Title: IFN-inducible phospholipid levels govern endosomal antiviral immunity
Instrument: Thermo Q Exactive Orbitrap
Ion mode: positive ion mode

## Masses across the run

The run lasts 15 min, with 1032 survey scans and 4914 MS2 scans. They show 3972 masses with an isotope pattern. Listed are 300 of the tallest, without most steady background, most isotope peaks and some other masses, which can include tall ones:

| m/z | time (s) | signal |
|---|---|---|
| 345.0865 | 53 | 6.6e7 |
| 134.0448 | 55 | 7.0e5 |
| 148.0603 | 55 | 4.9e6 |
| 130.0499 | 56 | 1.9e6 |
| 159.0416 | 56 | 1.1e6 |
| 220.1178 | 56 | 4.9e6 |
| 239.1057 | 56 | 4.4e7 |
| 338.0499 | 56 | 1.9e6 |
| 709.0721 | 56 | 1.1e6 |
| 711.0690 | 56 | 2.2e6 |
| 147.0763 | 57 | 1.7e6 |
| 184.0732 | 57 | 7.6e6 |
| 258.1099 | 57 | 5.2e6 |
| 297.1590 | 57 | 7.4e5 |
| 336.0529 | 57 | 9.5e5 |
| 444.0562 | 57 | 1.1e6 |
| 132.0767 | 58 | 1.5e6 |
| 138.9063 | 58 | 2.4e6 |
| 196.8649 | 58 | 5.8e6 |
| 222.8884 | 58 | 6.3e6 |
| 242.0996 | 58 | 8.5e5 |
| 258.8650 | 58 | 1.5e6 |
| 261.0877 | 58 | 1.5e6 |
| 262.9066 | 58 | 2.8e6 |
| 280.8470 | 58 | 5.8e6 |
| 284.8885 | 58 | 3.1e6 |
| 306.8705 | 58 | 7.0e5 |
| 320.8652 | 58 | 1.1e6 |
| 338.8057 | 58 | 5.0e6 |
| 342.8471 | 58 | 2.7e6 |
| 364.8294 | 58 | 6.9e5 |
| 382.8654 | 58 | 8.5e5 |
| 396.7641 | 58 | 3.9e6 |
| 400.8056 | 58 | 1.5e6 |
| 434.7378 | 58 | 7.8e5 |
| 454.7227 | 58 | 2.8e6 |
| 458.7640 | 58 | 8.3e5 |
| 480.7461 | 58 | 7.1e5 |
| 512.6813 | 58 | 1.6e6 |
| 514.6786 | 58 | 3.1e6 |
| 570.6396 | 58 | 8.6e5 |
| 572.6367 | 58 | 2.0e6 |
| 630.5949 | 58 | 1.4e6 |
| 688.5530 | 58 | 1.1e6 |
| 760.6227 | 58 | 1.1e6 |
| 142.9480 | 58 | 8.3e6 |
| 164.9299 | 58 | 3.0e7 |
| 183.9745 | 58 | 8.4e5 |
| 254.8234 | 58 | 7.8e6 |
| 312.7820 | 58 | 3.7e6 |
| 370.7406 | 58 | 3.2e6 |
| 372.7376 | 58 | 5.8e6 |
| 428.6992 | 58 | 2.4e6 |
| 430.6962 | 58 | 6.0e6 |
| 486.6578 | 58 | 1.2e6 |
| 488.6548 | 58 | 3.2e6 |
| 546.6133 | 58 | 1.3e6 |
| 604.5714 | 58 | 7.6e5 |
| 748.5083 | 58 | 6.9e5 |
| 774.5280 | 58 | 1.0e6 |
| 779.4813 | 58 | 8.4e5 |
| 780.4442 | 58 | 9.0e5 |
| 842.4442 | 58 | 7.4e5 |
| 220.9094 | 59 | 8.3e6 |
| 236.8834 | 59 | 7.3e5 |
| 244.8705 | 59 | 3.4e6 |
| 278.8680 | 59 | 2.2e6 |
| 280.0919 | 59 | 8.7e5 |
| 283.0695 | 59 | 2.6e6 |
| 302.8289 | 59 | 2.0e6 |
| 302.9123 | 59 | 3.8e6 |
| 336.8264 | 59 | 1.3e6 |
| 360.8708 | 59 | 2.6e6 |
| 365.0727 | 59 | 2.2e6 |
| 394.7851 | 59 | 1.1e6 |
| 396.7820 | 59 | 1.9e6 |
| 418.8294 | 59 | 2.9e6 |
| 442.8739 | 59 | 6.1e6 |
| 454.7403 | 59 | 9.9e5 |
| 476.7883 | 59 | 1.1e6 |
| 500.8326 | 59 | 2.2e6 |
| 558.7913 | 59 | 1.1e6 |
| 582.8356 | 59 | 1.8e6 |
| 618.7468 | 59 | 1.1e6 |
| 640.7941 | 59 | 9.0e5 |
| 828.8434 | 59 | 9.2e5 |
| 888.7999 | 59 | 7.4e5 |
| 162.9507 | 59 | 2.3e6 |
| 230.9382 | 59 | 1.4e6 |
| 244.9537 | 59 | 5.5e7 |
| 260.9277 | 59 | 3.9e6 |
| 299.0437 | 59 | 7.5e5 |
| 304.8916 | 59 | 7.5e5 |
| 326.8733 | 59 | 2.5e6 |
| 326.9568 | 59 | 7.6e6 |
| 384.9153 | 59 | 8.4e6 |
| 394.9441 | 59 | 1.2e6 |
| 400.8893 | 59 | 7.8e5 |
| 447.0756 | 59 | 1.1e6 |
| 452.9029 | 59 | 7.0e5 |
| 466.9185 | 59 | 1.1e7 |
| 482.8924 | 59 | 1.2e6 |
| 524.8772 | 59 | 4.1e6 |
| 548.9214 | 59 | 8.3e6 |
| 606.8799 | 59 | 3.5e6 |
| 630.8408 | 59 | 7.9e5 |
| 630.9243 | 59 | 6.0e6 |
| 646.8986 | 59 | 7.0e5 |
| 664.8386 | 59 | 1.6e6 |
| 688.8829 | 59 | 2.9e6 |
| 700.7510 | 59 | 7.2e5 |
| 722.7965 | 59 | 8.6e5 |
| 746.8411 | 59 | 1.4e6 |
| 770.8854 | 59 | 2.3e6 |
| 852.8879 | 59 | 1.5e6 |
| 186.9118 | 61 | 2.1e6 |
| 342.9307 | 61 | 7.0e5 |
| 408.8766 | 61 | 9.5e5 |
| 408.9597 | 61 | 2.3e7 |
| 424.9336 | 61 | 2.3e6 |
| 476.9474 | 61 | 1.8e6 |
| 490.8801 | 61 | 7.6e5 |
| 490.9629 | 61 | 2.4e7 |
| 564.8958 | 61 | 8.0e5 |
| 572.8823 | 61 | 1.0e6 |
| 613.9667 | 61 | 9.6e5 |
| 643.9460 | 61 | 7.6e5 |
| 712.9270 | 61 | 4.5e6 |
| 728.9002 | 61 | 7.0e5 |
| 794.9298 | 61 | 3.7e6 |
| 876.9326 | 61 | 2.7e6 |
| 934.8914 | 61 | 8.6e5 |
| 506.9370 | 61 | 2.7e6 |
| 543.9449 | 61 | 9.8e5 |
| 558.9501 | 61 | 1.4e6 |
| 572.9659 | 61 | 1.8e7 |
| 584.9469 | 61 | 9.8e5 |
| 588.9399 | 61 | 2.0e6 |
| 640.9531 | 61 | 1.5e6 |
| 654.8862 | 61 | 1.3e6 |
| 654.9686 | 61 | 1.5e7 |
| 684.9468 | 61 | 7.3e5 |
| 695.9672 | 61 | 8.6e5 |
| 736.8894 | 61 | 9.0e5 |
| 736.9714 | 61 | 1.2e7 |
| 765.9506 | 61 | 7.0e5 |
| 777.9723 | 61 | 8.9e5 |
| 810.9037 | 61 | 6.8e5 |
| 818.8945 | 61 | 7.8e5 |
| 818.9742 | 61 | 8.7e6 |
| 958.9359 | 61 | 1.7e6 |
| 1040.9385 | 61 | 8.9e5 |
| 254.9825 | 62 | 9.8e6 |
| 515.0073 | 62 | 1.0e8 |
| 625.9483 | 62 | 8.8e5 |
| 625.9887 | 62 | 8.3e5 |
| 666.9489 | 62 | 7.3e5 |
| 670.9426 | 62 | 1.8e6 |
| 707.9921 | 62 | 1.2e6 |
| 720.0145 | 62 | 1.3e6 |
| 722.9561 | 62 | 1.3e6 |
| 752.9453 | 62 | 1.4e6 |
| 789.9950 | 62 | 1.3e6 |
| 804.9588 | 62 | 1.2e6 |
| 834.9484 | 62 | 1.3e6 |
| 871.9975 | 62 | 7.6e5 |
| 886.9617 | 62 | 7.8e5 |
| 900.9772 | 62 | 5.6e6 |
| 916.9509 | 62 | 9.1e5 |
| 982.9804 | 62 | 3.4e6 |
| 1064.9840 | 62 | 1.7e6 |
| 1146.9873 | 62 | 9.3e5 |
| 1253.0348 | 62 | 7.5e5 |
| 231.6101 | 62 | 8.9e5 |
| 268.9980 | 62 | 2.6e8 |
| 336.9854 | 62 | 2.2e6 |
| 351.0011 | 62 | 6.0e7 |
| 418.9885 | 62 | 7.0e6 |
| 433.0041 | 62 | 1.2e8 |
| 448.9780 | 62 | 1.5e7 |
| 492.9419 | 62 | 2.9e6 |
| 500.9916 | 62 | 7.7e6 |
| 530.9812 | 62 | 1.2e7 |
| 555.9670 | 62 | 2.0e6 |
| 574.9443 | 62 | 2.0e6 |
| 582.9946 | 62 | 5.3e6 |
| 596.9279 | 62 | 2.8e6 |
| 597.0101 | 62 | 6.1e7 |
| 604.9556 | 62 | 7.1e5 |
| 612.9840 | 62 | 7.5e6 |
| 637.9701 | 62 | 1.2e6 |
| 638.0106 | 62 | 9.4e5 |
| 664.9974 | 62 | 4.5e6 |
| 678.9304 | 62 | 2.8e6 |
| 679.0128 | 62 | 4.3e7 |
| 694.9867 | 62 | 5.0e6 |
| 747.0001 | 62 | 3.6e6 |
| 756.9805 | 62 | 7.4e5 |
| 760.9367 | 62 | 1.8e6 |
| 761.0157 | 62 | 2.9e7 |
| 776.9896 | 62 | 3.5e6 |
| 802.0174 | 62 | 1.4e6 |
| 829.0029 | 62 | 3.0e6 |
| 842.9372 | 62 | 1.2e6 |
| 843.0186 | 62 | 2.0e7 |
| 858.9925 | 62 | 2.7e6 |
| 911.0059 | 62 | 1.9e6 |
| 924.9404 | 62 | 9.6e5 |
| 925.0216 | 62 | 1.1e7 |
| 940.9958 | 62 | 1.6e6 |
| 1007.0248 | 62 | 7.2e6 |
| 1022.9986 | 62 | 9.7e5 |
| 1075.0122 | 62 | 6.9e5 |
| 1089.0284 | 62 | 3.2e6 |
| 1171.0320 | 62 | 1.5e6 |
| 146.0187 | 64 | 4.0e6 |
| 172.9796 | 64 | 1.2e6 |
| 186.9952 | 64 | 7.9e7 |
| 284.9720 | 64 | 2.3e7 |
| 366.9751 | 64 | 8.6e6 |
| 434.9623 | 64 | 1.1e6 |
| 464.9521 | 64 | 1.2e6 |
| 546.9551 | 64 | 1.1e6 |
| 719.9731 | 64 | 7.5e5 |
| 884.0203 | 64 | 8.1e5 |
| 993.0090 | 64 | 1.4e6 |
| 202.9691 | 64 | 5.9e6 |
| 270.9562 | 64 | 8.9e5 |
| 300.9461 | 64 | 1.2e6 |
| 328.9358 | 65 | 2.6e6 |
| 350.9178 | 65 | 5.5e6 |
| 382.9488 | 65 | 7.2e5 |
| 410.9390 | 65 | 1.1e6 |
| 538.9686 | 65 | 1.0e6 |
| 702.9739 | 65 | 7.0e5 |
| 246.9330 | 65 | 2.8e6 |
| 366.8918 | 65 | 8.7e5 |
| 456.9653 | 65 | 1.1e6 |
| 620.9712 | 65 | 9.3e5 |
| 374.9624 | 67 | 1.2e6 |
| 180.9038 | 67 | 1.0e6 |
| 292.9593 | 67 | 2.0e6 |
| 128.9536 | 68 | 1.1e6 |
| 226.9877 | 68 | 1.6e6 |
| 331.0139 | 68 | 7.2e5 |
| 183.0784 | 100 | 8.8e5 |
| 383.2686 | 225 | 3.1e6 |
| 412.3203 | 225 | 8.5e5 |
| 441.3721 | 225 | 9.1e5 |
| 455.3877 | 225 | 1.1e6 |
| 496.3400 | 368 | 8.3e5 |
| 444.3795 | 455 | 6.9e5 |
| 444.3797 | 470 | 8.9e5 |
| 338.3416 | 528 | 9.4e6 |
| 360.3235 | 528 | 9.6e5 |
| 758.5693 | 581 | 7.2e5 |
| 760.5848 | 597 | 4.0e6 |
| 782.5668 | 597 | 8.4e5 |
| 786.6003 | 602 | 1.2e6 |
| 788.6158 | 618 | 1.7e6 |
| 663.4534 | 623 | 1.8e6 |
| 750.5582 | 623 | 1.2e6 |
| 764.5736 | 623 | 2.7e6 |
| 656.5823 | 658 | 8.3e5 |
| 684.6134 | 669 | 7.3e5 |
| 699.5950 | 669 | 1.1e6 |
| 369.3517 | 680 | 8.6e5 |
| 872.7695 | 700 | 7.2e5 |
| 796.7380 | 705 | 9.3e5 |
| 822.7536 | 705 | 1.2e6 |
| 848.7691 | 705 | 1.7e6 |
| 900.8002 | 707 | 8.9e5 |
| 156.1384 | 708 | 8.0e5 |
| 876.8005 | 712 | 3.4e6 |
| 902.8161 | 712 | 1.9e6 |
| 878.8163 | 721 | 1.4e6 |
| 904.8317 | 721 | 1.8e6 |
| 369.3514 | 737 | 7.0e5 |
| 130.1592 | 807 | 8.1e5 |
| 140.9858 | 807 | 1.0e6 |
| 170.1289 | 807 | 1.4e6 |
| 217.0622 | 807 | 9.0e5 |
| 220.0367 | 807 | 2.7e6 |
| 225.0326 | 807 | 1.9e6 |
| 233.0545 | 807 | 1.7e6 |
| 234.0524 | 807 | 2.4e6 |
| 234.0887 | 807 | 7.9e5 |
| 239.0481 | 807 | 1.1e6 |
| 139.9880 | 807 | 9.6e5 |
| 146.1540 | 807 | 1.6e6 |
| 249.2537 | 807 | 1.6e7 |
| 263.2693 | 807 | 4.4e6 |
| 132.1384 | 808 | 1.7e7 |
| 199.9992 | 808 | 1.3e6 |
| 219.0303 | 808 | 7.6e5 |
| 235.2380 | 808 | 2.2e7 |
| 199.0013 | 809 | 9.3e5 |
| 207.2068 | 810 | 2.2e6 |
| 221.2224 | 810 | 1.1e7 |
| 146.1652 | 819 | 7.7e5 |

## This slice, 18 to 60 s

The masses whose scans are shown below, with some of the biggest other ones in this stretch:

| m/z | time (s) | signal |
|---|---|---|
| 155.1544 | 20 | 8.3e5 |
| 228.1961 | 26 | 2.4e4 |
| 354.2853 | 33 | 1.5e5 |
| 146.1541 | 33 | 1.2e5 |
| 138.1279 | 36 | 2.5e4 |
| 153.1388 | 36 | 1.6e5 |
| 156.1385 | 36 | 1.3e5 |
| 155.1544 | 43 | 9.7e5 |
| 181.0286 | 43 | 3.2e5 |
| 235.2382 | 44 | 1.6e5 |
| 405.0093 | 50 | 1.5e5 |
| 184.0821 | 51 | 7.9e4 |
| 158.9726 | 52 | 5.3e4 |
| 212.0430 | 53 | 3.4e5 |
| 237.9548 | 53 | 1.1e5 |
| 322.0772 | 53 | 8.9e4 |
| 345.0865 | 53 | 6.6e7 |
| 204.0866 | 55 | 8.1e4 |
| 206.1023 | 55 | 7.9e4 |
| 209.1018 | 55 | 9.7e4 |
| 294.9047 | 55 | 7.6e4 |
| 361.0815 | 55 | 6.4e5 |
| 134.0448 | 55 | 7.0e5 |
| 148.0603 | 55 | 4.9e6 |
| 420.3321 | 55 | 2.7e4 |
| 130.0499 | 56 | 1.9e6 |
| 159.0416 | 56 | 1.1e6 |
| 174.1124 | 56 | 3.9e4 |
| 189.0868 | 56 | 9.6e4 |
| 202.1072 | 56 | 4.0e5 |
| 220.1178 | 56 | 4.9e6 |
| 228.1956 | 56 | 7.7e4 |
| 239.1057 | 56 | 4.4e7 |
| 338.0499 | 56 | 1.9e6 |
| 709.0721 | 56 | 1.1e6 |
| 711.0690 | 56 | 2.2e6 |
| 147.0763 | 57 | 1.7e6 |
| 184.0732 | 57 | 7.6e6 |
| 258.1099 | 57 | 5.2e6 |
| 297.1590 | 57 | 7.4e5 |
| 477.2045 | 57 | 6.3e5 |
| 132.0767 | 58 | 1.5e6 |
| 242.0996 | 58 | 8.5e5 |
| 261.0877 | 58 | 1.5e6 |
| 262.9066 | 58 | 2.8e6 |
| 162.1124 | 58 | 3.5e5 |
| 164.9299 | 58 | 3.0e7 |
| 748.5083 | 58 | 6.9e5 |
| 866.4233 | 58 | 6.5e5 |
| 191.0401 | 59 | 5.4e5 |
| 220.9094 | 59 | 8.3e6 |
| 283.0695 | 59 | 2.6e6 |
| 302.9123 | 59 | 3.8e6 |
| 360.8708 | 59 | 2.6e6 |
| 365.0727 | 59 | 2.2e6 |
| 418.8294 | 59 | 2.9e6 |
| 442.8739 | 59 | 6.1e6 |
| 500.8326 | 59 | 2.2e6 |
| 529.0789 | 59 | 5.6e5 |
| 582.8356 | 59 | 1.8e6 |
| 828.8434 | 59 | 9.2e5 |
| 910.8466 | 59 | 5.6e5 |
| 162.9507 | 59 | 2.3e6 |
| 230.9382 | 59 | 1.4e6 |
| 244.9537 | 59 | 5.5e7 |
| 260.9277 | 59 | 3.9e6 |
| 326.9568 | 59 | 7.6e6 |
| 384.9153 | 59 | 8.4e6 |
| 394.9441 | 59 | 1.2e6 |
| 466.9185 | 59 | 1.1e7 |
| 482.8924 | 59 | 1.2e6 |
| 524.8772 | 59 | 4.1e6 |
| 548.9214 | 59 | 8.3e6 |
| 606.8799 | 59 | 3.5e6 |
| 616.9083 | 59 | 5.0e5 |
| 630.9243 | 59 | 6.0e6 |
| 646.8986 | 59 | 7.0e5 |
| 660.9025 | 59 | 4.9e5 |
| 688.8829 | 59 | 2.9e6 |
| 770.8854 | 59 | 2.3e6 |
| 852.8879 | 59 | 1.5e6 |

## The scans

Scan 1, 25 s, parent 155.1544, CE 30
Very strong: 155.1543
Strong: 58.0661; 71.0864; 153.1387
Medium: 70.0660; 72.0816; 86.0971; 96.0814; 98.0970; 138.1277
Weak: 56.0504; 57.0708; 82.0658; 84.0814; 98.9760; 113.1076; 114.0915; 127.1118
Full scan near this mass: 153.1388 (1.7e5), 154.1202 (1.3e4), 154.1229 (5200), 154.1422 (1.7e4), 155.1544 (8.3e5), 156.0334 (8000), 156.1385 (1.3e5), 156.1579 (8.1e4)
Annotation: The ion is C9H19N2+. Estimated probability 0.98.
Assigned peaks:
- 56.0504 C3H6N+ loss of C6H13N
- 57.0708 C4H9+ loss of C5H10N2
- 58.0661 C3H8N+ loss of C6H11N
- 70.0660 C4H8N+ loss of C5H11N
- 71.0864 C5H11+ loss of C4H8N2
- 72.0816 C4H10N+ loss of C5H9N
- 82.0658 C5H8N+ loss of C4H11N
- 84.0814 C5H10N+ loss of C4H9N
- 86.0971 C5H12N+ loss of C4H7N
- 96.0814 C6H10N+ loss of C3H9N
- 98.0970 C6H12N+ loss of C3H7N
- 113.1076 C6H13N2+ loss of C3H6
- 138.1277 C9H16N+ loss of NH3
- 155.1543 C9H19N2+ (precursor)

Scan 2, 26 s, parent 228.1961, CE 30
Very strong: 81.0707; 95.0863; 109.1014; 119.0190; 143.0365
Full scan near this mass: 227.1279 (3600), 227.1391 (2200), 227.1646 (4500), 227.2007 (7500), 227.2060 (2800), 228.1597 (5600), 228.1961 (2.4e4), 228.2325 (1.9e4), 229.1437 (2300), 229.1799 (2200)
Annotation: The ion is C13H26NO2+. Estimated probability 0.91.
Assigned peaks:
- 81.0707 C6H9+
- 95.0863 C7H11+
- 109.1014 C8H13+

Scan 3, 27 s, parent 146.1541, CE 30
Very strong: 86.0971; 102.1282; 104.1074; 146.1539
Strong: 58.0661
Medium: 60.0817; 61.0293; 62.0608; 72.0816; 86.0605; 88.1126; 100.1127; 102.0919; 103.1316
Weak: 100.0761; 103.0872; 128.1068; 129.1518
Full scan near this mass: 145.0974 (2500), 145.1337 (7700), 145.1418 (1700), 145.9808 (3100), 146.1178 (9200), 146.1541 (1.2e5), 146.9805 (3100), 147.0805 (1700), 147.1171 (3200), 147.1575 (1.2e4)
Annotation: The ion is C8H20NO+. Estimated probability 0.93. Class: Organonitrogen compounds.
Assigned peaks:
- 58.0661 C3H8N+ loss of C5H12O
- 60.0817 C3H10N+ loss of C5H10O
- 62.0608 C2H8NO+ loss of C6H12
- 72.0816 C4H10N+ loss of C4H10O
- 86.0971 C5H12N+ loss of C3H8O
- 88.1126 C5H14N+ loss of C3H6O
- 100.1127 C6H14N+ loss of C2H6O
- 102.0919 C5H12NO+ loss of C3H8
- 102.1282 C6H16N+ loss of C2H4O
- 104.1074 C5H14NO+ loss of C3H6
- 146.1539 C8H20NO+ (precursor)

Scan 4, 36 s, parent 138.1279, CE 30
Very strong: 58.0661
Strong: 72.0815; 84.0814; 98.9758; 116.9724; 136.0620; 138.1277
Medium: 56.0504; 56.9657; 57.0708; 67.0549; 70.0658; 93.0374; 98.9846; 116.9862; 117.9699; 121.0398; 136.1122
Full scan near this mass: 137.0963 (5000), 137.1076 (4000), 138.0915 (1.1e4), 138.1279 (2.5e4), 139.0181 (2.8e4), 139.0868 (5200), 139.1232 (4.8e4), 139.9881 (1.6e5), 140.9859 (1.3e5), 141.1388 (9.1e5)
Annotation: The ion is C9H16N+. Estimated probability 0.90.
Assigned peaks:
- 56.0504 C3H6N+ loss of C6H10
- 57.0708 C4H9+ loss of C5H7N
- 58.0661 C3H8N+ loss of C6H8
- 67.0549 C5H7+ loss of C4H9N
- 70.0658 C4H8N+ loss of C5H8
- 72.0815 C4H10N+ loss of C5H6
- 84.0814 C5H10N+ loss of C4H6
- 138.1277 C9H16N+ (precursor)

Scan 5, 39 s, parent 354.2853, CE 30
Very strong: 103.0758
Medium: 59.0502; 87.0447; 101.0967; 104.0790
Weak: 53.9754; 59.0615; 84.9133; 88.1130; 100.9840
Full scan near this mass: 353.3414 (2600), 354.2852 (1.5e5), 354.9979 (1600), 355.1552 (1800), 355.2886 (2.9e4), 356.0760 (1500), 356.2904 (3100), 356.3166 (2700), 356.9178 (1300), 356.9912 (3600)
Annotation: Ion C17H40NO6+, likely [M+NH4]+ of C17H36O6; structure open. Estimated probability 0.92. Class: Organooxygen compounds.
Assigned peaks:
- 59.0502 C3H7O+
- 87.0447 C4H7O2+
- 101.0967 C6H13O+
- 103.0758 C5H11O2+
Chance of each structure for C17H36O6 [M+NH4]+:
- CCCCOCCOCCOCOCCOCCOCCCC, p=40%
- something else, p=60%

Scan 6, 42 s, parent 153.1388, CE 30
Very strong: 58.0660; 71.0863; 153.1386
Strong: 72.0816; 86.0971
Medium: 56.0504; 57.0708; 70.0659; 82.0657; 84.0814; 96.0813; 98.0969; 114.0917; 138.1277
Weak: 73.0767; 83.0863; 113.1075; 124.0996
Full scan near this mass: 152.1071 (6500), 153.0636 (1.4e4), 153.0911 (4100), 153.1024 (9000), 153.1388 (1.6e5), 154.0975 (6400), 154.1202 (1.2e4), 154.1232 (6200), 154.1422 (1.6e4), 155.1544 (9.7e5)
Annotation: The ion is C9H17N2+. Estimated probability 0.99.
Assigned peaks:
- 56.0504 C3H6N+ loss of C6H11N
- 57.0708 C4H9+ loss of C5H8N2
- 58.0660 C3H8N+ loss of C6H9N
- 70.0659 C4H8N+ loss of C5H9N
- 71.0863 C5H11+ loss of C4H6N2
- 72.0816 C4H10N+ loss of C5H7N
- 73.0767 C3H9N2+ loss of C6H8
- 82.0657 C5H8N+ loss of C4H9N
- 84.0814 C5H10N+ loss of C4H7N
- 86.0971 C5H12N+ loss of C4H5N
- 96.0813 C6H10N+ loss of C3H7N
- 98.0969 C6H12N+ loss of C3H5N
- 113.1075 C6H13N2+ loss of C3H4
- 153.1386 C9H17N2+ (precursor)

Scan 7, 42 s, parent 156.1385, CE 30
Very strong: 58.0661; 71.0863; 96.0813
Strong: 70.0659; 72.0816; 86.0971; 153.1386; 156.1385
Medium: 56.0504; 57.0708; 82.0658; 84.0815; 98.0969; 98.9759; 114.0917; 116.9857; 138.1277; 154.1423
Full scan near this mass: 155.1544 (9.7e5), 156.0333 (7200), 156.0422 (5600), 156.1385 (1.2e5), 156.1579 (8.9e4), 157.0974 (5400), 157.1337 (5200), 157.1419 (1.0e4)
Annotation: Ion C9H18NO+, likely [M+H]+ of C9H17NO; structure open. Estimated probability 0.93.
Assigned peaks:
- 56.0504 C3H6N+
- 57.0708 C4H9+ loss of C5H9NO
- 58.0661 C3H8N+ loss of C6H10O
- 70.0659 C4H8N+ loss of C5H10O
- 71.0863 C5H11+ loss of C4H7NO
- 72.0816 C4H10N+ loss of C5H8O
- 82.0658 C5H8N+ loss of C4H10O
- 84.0815 C5H10N+ loss of C4H8O
- 86.0971 C5H12N+ loss of C4H6O
- 96.0813 C6H10N+ loss of C3H8O
- 98.0969 C6H12N+ loss of C3H6O
- 114.0917 C6H12NO+ loss of C3H6
- 138.1277 C9H16N+ loss of H2O
- 156.1385 C9H18NO+ (precursor)

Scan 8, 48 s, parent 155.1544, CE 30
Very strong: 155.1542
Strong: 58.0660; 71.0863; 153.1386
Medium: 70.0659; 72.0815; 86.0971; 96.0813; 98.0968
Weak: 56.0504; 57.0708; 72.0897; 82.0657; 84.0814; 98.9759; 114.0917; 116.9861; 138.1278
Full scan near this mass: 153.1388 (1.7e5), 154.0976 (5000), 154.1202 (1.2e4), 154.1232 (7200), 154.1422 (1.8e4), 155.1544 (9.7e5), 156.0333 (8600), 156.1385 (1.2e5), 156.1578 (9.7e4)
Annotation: The ion is C9H19N2+. Estimated probability 0.98.
Assigned peaks:
- 56.0504 C3H6N+ loss of C6H13N
- 57.0708 C4H9+ loss of C5H10N2
- 58.0660 C3H8N+ loss of C6H11N
- 70.0659 C4H8N+ loss of C5H11N
- 71.0863 C5H11+ loss of C4H8N2
- 72.0815 C4H10N+ loss of C5H9N
- 82.0657 C5H8N+ loss of C4H11N
- 84.0814 C5H10N+ loss of C4H9N
- 86.0971 C5H12N+ loss of C4H7N
- 96.0813 C6H10N+ loss of C3H9N
- 98.0968 C6H12N+ loss of C3H7N
- 138.1278 C9H16N+ loss of NH3
- 155.1542 C9H19N2+ (precursor)

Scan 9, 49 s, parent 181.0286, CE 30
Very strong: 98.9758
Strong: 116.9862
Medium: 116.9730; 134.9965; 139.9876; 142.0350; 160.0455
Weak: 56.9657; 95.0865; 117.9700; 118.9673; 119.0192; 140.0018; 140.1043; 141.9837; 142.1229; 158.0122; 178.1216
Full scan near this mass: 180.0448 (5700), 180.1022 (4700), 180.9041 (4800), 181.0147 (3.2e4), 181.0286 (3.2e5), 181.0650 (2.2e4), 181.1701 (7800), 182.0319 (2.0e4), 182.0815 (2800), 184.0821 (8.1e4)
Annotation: Likely calcium adduct ion: CaC6H9N2O2+. Estimated probability 0.68.

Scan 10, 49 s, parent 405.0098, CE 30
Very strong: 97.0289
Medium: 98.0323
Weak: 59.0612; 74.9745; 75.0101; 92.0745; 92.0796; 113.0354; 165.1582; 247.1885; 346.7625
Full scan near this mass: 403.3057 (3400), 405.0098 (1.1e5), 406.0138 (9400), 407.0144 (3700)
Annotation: Tentatively Uridine 5'-diphosphate, O=c1ccn(C2OC(COP(=O)(O)OP(=O)(O)O)C(O)C2O)c(=O)[nH]1 (C9H14N2O12P2, [M+H]+). Estimated probability 0.59. Class: Pyrimidine nucleotides.
Assigned peaks:
- 59.0612 C2H7N2+
- 97.0289 C5H5O2+
Chance of each structure for C9H14N2O12P2 [M+H]+:
- Uridine 5'-diphosphate, O=c1ccn(C2OC(COP(=O)(O)OP(=O)(O)O)C(O)C2O)c(=O)[nH]1, p=59%
- something else, p=41%

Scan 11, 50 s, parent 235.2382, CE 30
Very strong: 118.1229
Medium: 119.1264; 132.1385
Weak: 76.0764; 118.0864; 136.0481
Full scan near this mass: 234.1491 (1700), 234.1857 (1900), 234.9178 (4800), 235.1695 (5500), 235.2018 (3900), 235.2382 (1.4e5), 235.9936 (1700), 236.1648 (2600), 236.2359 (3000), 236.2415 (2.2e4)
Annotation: The ion at 118.1229 would be the monomer if this is a proton-bound dimer. By mass alone: 132.1385 C7H18NO+, 118.1229 C6H16NO+.

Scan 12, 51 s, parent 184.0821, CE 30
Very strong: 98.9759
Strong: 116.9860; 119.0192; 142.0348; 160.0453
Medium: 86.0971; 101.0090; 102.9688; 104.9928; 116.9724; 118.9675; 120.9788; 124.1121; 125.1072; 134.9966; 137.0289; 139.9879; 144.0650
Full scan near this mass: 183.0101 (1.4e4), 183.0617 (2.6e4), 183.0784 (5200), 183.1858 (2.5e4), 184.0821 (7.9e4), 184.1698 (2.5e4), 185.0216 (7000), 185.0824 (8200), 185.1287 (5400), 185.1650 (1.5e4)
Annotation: Mass differences fit C3H6 to 142.0348.

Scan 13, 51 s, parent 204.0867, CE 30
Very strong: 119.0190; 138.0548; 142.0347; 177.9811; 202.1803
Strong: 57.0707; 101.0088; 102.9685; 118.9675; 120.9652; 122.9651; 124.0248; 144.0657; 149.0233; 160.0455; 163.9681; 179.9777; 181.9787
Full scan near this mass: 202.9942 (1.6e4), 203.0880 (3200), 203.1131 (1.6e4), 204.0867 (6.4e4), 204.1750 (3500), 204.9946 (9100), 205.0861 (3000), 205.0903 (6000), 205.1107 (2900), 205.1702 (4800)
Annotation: The ion is C8H14NO5+. This scan alone may not settle the call. Much of the strong signal is not assigned to this ion.

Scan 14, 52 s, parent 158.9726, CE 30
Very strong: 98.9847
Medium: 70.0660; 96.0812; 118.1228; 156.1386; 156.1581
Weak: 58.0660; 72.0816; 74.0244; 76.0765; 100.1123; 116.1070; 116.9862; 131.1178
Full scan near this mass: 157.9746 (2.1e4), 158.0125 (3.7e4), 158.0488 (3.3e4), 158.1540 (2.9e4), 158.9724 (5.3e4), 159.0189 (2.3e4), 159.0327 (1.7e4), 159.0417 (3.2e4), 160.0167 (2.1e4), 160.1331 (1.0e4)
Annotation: No confident match or formula. The spectrum may be mixed.

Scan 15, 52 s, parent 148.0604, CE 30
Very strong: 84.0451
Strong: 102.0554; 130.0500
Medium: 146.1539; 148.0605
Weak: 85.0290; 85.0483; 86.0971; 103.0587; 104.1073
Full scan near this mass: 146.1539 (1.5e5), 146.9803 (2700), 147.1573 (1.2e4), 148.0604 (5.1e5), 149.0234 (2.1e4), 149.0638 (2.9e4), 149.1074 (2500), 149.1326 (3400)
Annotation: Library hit: glutamic acid; C5H9NO4; [M+H]+; C(N)(CCC(=O)O)C(=O)O. Isomers are not excluded. (Carboxylic acids and derivatives).
Assigned peaks:
- 84.0451 C4H6NO+ loss of CH2O2 + H2O
- 85.0290 C4H5O2+ loss of CH5NO2
- 102.0554 C4H8NO2+ loss of CH2O2
- 130.0500 C5H8NO3+ loss of H2O
- 148.0605 C5H10NO4+ (precursor)

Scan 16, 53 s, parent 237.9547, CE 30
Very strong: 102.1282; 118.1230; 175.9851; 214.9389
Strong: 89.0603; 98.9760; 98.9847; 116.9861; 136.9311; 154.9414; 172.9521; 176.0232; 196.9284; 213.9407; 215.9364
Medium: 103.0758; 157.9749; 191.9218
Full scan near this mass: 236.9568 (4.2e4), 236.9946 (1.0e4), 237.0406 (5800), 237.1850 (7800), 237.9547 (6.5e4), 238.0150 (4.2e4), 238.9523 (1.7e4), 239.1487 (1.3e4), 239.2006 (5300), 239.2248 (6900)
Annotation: Likely inorganic or metal-containing ion. Estimated probability 0.80. The spectrum may be mixed.

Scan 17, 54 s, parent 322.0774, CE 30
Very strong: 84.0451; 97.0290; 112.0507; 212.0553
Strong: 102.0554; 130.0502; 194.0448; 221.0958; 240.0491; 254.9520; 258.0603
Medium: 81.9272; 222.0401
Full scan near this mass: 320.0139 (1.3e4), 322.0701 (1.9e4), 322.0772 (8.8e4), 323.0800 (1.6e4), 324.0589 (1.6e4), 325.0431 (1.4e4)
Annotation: Ion C11H16NO10+, likely [M+H]+ of C11H15NO10; structure open. Estimated probability 0.94. Class: Carboxylic acids and derivatives.
Assigned peaks:
- 84.0451 C4H6NO+
- 97.0290 C5H5O2+
- 102.0554 C4H8NO2+
- 130.0502 C5H8NO3+
- 194.0448 C9H8NO4+
- 212.0553 C9H10NO5+
- 222.0401 C10H8NO5+
Chance of each structure for C11H15NO10 [M+H]+:
- O=C(O)CCC(NC(=O)CC(O)(CC(=O)O)C(=O)O)C(=O)O, p=5%
- O=C(O)CCC(NC(=O)C(O)(CC(=O)O)CC(=O)O)C(=O)O, p=5%
- something else, p=90%

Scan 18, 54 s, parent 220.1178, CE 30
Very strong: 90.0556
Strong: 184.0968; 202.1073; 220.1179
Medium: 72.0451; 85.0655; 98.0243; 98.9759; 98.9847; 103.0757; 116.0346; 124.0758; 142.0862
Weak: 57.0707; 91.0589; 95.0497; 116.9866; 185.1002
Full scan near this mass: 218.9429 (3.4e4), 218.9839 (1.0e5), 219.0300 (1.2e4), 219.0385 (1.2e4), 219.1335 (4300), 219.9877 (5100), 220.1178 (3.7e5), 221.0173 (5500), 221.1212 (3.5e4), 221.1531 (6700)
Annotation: [M+H]+ of pantothenic acid (C9H17NO5); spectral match. CC(C)(CO)C(O)C(=O)NCCC(=O)O A positional isomer or stereoisomer could give the same spectrum. Belongs to Organooxygen compounds.
Assigned peaks:
- 57.0707 C4H9+
- 72.0451 C3H6NO+
- 85.0655 C5H9O+
- 90.0556 C3H8NO2+
- 95.0497 C6H7O+
- 98.0243 C4H4NO2+
- 103.0757 C5H11O2+ (*C(O)C(C)(C)CO)
- 116.0346 C4H6NO3+ (*C(=O)NCCC(=O)O)
- 124.0758 C7H10NO+
- 142.0862 C7H12NO2+ loss of C2H6O3
- 184.0968 C9H14NO3+ loss of 2 H2O
- 202.1073 C9H16NO4+ loss of H2O
- 220.1179 C9H18NO5+ (precursor)

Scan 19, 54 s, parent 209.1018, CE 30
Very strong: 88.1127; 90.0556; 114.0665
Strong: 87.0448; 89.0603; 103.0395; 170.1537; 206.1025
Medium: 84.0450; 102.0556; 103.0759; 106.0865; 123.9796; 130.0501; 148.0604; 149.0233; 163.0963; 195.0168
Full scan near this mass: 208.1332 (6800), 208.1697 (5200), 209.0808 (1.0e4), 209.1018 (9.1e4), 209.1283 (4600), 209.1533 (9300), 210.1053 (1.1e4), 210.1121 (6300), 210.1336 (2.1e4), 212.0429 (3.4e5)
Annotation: Ion formula probably C8H17O6+. This spectrum alone may not be enough to confirm it. Much of the strong signal is not assigned to this ion.

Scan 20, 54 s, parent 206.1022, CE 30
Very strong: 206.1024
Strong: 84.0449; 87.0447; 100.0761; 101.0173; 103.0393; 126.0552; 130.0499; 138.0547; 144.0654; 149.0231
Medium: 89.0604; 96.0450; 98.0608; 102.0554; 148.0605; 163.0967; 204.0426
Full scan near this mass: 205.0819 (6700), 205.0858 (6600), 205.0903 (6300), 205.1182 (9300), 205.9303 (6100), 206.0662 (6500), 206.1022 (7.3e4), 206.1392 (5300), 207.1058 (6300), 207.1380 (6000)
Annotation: Ion C8H16NO5+, likely [M+H]+ of C8H15NO5; structure open. Estimated probability 0.79.
Assigned peaks:
- 84.0449 C4H6NO+
- 87.0447 C4H7O2+
- 89.0604 C4H9O2+
- 96.0450 C5H6NO+
- 98.0608 C5H8NO+
- 100.0761 C5H10NO+
- 102.0554 C4H8NO2+
- 103.0393 C4H7O3+
- 126.0552 C6H8NO2+
- 130.0499 C5H8NO3+ loss of C3H8O2
- 138.0547 C7H8NO2+
- 144.0654 C6H10NO3+ loss of C2H6O2
- 148.0605 C5H10NO4+ loss of C3H6O
- 163.0967 C7H15O4+ loss of HNCO
- 206.1024 C8H16NO5+ (precursor)
Chance of each structure for C8H15NO5 [M+H]+:
- CC(CO)NC(CCC(=O)O)C(=O)O, p=18%
- 4-amino-5-(2-methoxyethoxy)-5-oxopentanoic acid, COCCOC(=O)C(N)CCC(=O)O, p=6%
- 2-amino-5-(2-methoxyethoxy)-5-oxopentanoic acid, COCCOC(=O)CCC(N)C(=O)O, p=4%
- something else, p=72%

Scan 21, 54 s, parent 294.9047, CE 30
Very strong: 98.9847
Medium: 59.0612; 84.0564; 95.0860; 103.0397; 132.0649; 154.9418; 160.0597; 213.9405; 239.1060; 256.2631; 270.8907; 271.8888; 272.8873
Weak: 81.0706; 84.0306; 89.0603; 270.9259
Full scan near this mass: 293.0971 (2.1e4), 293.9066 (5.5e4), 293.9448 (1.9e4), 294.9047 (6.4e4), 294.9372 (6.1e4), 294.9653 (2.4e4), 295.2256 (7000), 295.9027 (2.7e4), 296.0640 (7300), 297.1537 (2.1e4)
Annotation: By mass alone: 84.0564 C3H6N3+. The spectrum may be mixed.

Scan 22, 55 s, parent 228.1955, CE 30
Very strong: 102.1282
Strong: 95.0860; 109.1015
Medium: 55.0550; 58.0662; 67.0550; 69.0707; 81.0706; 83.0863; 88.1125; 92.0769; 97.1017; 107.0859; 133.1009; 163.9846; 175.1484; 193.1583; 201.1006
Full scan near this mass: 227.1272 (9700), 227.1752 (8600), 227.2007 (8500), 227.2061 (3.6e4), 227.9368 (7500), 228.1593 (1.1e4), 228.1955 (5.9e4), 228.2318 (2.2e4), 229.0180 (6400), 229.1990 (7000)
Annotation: The ion is C13H26NO2+. Estimated probability 0.99.
Assigned peaks:
- 55.0550 C4H7+
- 67.0550 C5H7+
- 69.0707 C5H9+
- 81.0706 C6H9+
- 83.0863 C6H11+
- 95.0860 C7H11+
- 97.1017 C7H13+
- 107.0859 C8H11+
- 109.1015 C8H13+
- 133.1009 C10H13+
- 175.1484 C13H19+ loss of 2 H2O + NH3
- 193.1583 C13H21O+ loss of H2O + NH3

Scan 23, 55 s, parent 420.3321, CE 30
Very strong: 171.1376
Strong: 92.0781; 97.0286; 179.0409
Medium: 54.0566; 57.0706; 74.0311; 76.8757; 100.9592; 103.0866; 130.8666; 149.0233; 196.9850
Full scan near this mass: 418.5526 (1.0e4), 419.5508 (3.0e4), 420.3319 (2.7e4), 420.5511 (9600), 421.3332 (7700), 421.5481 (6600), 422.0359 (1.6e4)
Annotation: Tentatively Triethylene glycol bis(2-ethylhexanoate), CCCCC(CC)C(=O)OCCOCCOCCOC(=O)C(CC)CCCC or a related isomer (C22H42O6, [M+NH4]+). The spectrum may be mixed.

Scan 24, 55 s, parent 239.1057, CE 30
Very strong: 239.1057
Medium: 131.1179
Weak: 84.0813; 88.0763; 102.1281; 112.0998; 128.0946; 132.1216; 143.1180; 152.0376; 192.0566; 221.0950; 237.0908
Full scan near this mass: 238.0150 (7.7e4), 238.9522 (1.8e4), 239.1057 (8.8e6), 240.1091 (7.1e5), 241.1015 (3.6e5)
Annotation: C8H18N2O4S, [M+H]+: 4-(2-Hydroxyethyl)-1-piperazineethanesulfonic acid or an isomer (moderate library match). O=S(=O)([O-])CCN1CC[NH+](CCO)CC1. Class: Diazinanes.
Assigned peaks:
- 84.0813 C5H10N+
- 88.0763 C4H10NO+
- 131.1179 C6H15N2O+
- 143.1180 C7H15N2O+ loss of CH4O3S
- 152.0376 C4H10NO3S+ loss of C4H9NO
- 239.1057 C8H19N2O4S+ (precursor)

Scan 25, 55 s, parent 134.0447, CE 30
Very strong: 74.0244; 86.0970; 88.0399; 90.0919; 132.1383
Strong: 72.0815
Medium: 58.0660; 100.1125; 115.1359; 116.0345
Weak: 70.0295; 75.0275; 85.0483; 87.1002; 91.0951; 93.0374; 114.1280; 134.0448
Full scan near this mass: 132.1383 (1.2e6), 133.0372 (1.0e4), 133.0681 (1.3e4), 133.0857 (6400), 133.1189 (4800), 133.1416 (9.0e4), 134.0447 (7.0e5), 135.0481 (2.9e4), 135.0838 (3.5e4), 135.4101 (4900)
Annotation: The ion is C4H8NO4+. Much of the strong signal is not assigned to this ion.

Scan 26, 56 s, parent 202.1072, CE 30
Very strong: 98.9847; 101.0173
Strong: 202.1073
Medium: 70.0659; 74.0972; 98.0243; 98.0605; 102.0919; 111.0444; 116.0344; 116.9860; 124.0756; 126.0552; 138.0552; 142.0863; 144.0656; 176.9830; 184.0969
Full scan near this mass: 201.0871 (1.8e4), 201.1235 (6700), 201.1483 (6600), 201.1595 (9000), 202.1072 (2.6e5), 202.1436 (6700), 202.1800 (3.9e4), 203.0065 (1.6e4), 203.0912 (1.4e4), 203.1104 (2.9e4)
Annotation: Elutes with scan 18, which has this ion among its fragments, so it may be a piece formed before the scan. From this scan alone: The ion is C9H16NO4+. Another ion of the same compound would help confirm this. Much of the strong signal is not assigned to this ion.

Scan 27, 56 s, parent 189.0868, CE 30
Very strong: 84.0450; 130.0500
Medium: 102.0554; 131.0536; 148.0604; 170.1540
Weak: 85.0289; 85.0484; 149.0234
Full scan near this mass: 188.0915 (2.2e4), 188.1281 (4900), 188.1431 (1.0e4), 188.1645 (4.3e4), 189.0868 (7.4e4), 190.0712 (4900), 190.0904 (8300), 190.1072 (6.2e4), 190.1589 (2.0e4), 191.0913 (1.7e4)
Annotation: Tentatively Aceglutamide, CC(=O)NC(CCC(N)=O)C(=O)O (C7H12N2O4, [M+H]+). Estimated probability 0.66. Class: Carboxylic acids and derivatives.
Assigned peaks:
- 84.0450 C4H6NO+
- 102.0554 C4H8NO2+ loss of C3H5NO2
- 130.0500 C5H8NO3+ loss of C2H5NO
- 148.0604 C5H10NO4+ loss of C2H3N
Chance of each structure for C7H12N2O4 [M+H]+:
- Aceglutamide, CC(=O)NC(CCC(N)=O)C(=O)O, p=66%
- something else, p=34%

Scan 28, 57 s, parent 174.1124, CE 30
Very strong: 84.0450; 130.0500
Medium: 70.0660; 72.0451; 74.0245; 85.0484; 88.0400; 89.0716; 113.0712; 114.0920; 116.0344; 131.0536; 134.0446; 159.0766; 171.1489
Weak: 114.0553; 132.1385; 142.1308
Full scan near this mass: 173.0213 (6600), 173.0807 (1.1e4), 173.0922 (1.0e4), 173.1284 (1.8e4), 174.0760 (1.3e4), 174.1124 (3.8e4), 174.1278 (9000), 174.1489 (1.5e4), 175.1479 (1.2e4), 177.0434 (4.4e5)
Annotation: Ion C8H16NO3+, likely [M+H]+ of C8H15NO3; structure open. Estimated probability 0.82.
Assigned peaks:
- 70.0660 C4H8N+
- 72.0451 C3H6NO+
- 74.0245 C2H4NO2+
- 84.0450 C4H6NO+ loss of C4H10O2
- 88.0400 C3H6NO2+ loss of C5H10O
- 114.0553 C5H8NO2+ loss of C3H8O
- 114.0920 C6H12NO+ loss of C2H4O2
- 116.0344 C4H6NO3+ loss of C4H10
- 130.0500 C5H8NO3+ loss of C3H8

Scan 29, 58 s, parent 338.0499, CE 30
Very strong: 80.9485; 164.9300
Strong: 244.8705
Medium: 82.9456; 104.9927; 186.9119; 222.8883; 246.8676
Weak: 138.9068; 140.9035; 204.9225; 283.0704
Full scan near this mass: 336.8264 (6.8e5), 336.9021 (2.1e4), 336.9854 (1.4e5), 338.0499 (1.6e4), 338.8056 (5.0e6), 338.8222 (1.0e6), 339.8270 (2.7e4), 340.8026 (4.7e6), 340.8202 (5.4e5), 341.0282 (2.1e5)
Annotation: Likely inorganic or metal-containing ion. Estimated probability 0.65. The spectrum may be mixed.

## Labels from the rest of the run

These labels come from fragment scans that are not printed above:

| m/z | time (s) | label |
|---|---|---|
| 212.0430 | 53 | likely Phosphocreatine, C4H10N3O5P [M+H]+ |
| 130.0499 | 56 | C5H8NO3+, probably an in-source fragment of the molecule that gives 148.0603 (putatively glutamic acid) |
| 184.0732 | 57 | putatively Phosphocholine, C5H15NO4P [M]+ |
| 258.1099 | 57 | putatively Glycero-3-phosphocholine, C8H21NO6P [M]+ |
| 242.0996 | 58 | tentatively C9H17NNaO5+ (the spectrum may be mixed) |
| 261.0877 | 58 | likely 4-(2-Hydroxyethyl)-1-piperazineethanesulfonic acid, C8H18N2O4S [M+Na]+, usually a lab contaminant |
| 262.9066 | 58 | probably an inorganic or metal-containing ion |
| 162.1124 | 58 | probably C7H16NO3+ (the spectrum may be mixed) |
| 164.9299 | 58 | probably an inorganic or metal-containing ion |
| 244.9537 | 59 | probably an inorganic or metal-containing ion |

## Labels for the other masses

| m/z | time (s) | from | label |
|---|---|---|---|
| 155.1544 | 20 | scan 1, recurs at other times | C9H19N2+ (perhaps background, or a peak's tail) |
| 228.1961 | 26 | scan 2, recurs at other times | C13H26NO2+ (perhaps background, or a peak's tail) |
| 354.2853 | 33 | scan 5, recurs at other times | probably C17H36O6 [M+NH4]+ (perhaps background, or a peak's tail) |
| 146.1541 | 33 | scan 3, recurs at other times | C8H20NO+ (perhaps background, or a peak's tail) |
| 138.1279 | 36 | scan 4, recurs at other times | C9H16N+ (perhaps background, or a peak's tail) |
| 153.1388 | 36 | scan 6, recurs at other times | C9H17N2+ (perhaps background, or a peak's tail) |
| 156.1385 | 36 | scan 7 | probably C9H17NO [M+H]+ |
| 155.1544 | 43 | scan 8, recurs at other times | C9H19N2+ (perhaps background, or a peak's tail) |
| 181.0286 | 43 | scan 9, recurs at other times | probably a calcium adduct ion (perhaps background, or a peak's tail) |
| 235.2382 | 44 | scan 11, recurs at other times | not assigned (perhaps background, or a peak's tail) |
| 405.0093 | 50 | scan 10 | tentatively Uridine 5'-diphosphate, C9H14N2O12P2 [M+H]+ |
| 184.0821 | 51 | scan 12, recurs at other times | not assigned (perhaps background, or a peak's tail) |
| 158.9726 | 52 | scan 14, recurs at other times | not assigned (perhaps background, or a peak's tail) |
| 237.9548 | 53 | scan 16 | probably an inorganic or metal-containing ion |
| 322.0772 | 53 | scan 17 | probably C11H15NO10 [M+H]+ |
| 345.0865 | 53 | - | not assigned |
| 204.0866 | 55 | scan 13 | probably C8H14NO5+ (the spectrum may be mixed) |
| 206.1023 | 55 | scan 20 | probably C8H15NO5 [M+H]+ |
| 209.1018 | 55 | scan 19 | tentatively C8H17O6+ (the spectrum may be mixed) |
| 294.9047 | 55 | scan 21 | not assigned |
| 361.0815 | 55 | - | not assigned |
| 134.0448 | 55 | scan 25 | probably C4H8NO4+ (the spectrum may be mixed) |
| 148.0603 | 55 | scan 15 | putatively glutamic acid, C5H9NO4 [M+H]+ |
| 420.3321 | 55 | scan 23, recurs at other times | tentatively Triethylene glycol bis(2-ethylhexanoate) or an isomer, C22H42O6 [M+NH4]+ (the spectrum may be mixed), usually a lab contaminant (perhaps background, or a peak's tail) |
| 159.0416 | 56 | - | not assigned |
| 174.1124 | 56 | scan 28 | probably C8H15NO3 [M+H]+ |
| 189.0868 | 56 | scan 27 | tentatively Aceglutamide, C7H12N2O4 [M+H]+ |
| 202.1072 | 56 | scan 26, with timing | C9H16NO4+, probably an in-source fragment of the molecule that gives 220.1178 (putatively pantothenic acid) |
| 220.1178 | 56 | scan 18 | putatively pantothenic acid, C9H17NO5 [M+H]+ |
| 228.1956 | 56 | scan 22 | C13H26NO2+ |
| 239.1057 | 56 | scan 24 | tentatively 4-(2-Hydroxyethyl)-1-piperazineethanesulfonic acid or an isomer, C8H18N2O4S [M+H]+, usually a lab contaminant |
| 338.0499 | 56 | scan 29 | probably an inorganic or metal-containing ion |
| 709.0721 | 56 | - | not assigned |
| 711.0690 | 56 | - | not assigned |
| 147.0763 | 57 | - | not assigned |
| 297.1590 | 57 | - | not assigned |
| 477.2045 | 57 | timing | probably [2M+H]+ of the molecule that gives 261.0877 (C8H18N2O4S), usually a lab contaminant |
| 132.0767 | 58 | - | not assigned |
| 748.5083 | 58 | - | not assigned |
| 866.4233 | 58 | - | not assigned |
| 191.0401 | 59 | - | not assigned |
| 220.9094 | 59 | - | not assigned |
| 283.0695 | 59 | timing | probably [M+2Na-H]+ of the molecule that gives 261.0877 (C8H18N2O4S), usually a lab contaminant |
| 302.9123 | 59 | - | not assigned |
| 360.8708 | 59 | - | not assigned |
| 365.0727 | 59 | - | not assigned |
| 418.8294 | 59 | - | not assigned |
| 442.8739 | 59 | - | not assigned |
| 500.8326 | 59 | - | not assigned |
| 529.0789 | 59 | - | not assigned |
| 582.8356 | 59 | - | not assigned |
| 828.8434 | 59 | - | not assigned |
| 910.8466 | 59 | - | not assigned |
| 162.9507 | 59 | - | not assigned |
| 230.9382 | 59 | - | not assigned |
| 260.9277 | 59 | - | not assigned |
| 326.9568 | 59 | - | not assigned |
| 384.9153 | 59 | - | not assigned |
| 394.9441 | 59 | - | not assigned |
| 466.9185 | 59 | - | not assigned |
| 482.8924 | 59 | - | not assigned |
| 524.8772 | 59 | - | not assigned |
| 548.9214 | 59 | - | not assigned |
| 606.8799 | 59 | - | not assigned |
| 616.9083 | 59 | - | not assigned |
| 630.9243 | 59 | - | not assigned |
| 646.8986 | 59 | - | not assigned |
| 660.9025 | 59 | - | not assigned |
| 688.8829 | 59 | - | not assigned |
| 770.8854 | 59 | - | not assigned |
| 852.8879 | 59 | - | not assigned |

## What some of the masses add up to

- At 55 s, 2 masses probably come from one molecule, putatively glutamic acid (C5H9NO4): 148.0603 [M+H]+ and 130.0499 fragment.
- At 56 s, 2 masses probably come from one molecule, putatively pantothenic acid (C9H17NO5): 220.1178 [M+H]+ and 202.1072 fragment.
- At 58 s, 3 masses probably come from one molecule, likely 4-(2-Hydroxyethyl)-1-piperazineethanesulfonic acid (C8H18N2O4S), usually a lab contaminant: 261.0877 [M+Na]+, 283.0695 [M+2Na-H]+ and 477.2045 [2M+H]+.